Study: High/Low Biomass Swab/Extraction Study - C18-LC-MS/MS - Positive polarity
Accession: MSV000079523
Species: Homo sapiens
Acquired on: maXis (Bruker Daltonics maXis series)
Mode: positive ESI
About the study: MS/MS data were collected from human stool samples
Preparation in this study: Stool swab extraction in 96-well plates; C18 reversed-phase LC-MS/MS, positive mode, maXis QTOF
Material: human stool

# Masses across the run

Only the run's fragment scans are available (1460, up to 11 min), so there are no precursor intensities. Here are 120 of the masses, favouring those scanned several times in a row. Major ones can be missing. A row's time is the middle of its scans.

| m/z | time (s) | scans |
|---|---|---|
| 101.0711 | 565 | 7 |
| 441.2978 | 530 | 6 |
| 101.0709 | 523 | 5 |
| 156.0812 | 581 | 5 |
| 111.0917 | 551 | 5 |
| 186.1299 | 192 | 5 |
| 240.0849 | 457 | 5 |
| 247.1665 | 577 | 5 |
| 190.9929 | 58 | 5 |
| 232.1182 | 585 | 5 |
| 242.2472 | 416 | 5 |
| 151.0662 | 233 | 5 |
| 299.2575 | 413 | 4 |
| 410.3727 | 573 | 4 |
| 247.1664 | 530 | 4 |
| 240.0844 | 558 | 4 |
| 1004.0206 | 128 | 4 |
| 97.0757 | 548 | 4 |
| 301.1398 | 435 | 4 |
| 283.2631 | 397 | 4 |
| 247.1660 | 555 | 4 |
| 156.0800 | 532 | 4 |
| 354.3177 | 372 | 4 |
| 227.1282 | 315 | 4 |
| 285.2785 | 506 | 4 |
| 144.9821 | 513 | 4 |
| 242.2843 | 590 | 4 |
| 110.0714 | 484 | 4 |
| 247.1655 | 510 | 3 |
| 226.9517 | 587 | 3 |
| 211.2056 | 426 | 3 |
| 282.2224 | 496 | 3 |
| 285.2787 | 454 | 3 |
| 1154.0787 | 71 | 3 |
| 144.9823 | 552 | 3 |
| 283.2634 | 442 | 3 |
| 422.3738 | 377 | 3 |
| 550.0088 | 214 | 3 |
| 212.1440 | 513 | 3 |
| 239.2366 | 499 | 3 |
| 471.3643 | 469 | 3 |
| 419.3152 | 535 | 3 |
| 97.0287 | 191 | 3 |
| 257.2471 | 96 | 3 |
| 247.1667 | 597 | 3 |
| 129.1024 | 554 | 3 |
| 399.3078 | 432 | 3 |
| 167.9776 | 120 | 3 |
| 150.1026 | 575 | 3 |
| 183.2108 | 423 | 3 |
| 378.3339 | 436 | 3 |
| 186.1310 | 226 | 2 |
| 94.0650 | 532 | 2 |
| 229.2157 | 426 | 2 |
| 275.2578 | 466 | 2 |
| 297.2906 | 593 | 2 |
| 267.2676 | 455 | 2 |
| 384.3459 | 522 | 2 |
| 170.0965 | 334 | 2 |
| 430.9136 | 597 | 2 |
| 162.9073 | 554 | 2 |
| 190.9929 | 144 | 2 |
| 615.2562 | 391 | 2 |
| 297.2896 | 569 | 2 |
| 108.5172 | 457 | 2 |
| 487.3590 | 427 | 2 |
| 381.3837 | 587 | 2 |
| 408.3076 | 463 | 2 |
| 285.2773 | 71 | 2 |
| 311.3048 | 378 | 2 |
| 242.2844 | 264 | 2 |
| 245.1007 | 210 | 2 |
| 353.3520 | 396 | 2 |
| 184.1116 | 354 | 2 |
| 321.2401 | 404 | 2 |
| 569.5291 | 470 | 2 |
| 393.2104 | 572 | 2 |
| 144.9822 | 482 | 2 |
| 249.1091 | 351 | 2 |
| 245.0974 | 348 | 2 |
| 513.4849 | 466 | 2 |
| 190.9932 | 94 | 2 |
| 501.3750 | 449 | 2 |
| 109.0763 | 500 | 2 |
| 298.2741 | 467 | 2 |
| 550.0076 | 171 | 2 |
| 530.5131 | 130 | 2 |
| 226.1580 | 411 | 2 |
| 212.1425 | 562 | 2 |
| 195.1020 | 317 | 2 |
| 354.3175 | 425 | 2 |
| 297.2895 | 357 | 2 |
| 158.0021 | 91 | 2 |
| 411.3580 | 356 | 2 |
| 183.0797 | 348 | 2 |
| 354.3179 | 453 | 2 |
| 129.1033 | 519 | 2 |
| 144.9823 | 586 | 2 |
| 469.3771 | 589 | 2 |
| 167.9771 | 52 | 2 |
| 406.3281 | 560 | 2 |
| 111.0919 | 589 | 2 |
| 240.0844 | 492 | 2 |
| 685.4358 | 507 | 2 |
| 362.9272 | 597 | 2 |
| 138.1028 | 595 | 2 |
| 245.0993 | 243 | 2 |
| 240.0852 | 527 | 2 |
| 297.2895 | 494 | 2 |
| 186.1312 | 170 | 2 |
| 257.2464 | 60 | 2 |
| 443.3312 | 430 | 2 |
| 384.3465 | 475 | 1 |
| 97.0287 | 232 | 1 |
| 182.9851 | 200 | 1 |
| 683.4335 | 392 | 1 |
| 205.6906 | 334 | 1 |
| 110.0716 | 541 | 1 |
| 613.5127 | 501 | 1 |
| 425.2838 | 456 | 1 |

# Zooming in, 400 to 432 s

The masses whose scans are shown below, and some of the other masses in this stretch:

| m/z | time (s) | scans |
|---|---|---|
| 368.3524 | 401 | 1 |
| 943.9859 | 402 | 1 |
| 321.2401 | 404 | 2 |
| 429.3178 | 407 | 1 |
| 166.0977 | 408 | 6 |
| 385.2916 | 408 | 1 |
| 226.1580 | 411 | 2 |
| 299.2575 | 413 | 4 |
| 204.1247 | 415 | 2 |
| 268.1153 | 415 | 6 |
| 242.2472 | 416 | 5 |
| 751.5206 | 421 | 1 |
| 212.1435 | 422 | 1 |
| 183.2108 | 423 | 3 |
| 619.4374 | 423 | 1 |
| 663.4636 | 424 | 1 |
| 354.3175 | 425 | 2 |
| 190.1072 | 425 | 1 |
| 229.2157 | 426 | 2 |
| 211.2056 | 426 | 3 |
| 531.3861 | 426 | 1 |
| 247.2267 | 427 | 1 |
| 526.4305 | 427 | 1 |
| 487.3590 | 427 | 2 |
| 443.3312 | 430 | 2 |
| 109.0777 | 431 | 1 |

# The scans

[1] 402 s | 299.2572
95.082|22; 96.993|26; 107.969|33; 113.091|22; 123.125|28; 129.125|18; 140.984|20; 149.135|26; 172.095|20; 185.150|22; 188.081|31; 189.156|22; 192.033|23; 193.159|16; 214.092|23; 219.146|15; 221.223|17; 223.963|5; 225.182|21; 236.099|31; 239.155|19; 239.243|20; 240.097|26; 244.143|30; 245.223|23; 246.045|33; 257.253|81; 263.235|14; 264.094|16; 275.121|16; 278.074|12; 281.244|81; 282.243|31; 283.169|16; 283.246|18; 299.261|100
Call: Ion formula probably C18H35O3+. A better scan would help confirm this. Some main peaks are unassigned, so the spectrum may be mixed.

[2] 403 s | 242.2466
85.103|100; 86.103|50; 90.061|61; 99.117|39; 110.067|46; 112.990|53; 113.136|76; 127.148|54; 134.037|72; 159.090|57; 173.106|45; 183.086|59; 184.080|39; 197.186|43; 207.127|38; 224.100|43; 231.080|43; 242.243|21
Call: Ion formula probably C15H32NO+. A better scan would help confirm this. Some main peaks are unassigned, so the spectrum may be mixed.

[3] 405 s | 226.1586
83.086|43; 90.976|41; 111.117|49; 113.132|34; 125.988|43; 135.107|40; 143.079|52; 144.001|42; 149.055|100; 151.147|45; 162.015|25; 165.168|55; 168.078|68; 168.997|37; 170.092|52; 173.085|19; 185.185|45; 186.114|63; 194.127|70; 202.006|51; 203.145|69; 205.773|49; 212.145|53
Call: Fragments with one fitting formula: 111.117 C8H15+, 83.086 C6H11+.

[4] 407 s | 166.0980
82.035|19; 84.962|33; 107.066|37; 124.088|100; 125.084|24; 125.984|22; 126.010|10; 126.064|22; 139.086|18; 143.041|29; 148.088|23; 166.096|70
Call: Losses from the precursor: H2O to 148.088, HCN to 139.086, C2H2O to 124.088.

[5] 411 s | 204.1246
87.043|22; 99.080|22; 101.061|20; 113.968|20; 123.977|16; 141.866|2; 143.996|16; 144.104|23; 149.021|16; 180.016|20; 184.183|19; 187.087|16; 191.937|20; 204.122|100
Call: Losses from the precursor: C2H4O2 to 144.104. Fragments with one fitting formula: 101.061 C5H9O2+.

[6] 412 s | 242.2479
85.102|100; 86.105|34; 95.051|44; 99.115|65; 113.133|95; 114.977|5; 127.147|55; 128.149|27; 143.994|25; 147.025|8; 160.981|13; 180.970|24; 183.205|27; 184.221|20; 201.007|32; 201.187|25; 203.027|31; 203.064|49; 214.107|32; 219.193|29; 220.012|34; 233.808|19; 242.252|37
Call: Ion formula probably C15H32NO+.

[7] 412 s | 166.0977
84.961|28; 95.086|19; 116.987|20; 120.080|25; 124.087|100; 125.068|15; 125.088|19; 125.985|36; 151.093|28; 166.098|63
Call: Ion formula probably C8H12N3O+. A better scan would help confirm this.

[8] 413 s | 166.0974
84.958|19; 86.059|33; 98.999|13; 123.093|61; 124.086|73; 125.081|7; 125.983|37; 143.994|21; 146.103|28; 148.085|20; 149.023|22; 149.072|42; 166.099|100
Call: Likely formula C8H11N3O ([M+H]+, ion C8H12N3O+). A better scan would help confirm this. Confidence 0.81.
Peaks: 86.059 = C4H8NO+ loss of C4H4N2; 123.093 = C7H11N2+ loss of HNCO; 124.086 = C6H10N3+ loss of C2H2O; 149.072 = C8H9N2O+ loss of NH3; 166.099 = C8H12N3O+ (precursor)

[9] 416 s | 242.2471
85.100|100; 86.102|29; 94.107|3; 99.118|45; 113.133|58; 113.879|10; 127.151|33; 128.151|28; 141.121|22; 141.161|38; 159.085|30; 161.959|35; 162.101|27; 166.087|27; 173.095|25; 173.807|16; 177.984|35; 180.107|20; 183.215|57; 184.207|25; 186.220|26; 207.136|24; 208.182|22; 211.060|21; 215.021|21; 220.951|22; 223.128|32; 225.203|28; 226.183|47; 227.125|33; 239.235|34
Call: Fragments with one fitting formula: 113.133 C8H17+, 99.118 C7H15+.

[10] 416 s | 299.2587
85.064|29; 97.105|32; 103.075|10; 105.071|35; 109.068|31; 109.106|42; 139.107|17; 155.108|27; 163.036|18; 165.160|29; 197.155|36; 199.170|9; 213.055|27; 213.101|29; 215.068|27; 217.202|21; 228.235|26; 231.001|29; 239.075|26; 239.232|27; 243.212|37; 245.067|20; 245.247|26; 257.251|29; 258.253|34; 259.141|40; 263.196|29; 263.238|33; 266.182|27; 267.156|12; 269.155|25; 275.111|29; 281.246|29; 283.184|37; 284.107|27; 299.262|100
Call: Losses from the precursor: H2O to 281.246, 2 H2O to 263.238. Fragments with one fitting formula: 155.108 C9H15O2+.

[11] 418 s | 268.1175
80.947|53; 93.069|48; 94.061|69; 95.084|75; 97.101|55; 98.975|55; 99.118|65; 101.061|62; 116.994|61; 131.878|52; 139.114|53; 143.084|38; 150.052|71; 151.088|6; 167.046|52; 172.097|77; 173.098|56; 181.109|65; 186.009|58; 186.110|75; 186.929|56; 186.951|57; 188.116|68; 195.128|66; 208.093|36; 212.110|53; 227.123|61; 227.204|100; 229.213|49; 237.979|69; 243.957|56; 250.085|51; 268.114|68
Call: Fragments with one fitting formula: 99.118 C7H15+, 97.101 C7H13+.

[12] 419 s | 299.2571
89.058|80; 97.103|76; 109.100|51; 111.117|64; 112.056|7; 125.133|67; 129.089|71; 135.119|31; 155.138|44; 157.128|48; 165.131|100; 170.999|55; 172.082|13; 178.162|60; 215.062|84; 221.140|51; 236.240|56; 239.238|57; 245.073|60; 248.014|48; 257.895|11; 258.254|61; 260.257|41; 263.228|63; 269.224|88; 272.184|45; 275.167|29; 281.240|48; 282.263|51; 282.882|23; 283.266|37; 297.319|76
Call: Ion formula probably C18H35O3+. A better scan would help confirm this. Some main peaks are unassigned, so the spectrum may be mixed.

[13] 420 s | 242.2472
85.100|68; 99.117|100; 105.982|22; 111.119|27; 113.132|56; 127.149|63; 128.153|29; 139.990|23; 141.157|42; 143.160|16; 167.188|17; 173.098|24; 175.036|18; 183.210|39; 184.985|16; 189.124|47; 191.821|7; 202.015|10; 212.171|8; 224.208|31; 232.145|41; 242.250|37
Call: Ion formula probably C15H32NO+. A better scan would help confirm this.

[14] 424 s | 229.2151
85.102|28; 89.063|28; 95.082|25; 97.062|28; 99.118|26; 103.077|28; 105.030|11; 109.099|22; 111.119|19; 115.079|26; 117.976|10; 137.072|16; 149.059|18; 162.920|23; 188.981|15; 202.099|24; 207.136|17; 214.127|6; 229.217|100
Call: The ion is C14H29O2+. A better scan would help confirm this. Some main peaks are unassigned, so the spectrum may be mixed.

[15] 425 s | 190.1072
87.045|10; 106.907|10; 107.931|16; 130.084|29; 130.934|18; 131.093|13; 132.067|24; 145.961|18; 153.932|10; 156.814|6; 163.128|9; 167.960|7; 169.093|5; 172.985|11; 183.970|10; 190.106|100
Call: Ion formula probably C8H16NO4+. A better scan would help confirm this.

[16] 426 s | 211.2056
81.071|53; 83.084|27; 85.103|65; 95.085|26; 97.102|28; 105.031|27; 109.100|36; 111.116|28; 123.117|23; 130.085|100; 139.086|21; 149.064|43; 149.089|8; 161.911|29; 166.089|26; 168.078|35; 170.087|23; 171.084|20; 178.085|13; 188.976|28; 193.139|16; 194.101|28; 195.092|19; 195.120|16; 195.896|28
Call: Ion formula probably C14H27O+. Some main peaks are unassigned, so the spectrum may be mixed.

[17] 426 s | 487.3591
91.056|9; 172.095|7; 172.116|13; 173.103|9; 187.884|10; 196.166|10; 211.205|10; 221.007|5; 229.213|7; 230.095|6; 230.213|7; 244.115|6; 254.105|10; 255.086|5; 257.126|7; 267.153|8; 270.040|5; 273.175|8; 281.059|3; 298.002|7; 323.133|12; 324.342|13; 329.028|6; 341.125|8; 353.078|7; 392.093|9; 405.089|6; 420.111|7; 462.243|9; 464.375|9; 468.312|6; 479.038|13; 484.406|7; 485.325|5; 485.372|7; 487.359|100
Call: Ion formula probably C25H52NaO7+. This ion alone may not settle the call.

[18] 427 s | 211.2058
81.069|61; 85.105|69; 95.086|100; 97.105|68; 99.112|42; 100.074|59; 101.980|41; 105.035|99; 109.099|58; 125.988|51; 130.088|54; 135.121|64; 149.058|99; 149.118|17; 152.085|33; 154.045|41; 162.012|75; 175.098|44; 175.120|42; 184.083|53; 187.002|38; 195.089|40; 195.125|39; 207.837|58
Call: Fragments with one fitting formula: 95.086 C7H11+.

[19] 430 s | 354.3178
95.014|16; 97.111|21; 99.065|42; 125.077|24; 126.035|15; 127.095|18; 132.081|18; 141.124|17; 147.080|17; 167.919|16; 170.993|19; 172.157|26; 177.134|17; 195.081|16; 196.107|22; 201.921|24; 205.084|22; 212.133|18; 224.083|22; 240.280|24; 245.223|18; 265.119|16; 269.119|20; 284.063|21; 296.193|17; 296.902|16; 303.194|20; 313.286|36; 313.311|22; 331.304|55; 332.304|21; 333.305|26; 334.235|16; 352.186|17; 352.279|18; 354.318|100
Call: Fragments with one fitting formula: 132.081 C9H10N+.

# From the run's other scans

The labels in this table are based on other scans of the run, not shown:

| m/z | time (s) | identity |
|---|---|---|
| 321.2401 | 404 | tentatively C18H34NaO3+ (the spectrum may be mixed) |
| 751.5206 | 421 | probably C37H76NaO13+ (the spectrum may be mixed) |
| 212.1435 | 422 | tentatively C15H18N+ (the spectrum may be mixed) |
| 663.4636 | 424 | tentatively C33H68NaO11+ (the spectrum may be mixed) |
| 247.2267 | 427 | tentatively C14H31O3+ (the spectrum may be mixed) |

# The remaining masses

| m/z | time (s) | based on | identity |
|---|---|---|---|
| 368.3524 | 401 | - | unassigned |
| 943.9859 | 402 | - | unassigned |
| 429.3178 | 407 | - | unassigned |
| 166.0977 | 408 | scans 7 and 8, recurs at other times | probably C8H11N3O [M+H]+ (perhaps background, or a peak's tail) |
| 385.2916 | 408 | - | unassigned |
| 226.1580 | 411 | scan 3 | unassigned |
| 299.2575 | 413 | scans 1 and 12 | tentatively C18H35O3+ (the spectrum may be mixed) |
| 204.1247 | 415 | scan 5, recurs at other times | unassigned (perhaps background, or a peak's tail) |
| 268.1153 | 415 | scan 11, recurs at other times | unassigned (perhaps background, or a peak's tail) |
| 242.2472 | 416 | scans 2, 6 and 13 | tentatively C15H32NO+ (the spectrum may be mixed) |
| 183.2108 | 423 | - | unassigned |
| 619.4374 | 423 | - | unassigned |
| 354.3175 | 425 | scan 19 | unassigned |
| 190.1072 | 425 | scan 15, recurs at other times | tentatively C8H16NO4+ (perhaps background, or a peak's tail) |
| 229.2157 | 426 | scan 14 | probably C14H29O2+ (the spectrum may be mixed) |
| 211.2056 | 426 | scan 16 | tentatively C14H27O+ (the spectrum may be mixed) |
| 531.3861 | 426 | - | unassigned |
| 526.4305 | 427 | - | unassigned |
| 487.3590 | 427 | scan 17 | tentatively C25H52NaO7+ |
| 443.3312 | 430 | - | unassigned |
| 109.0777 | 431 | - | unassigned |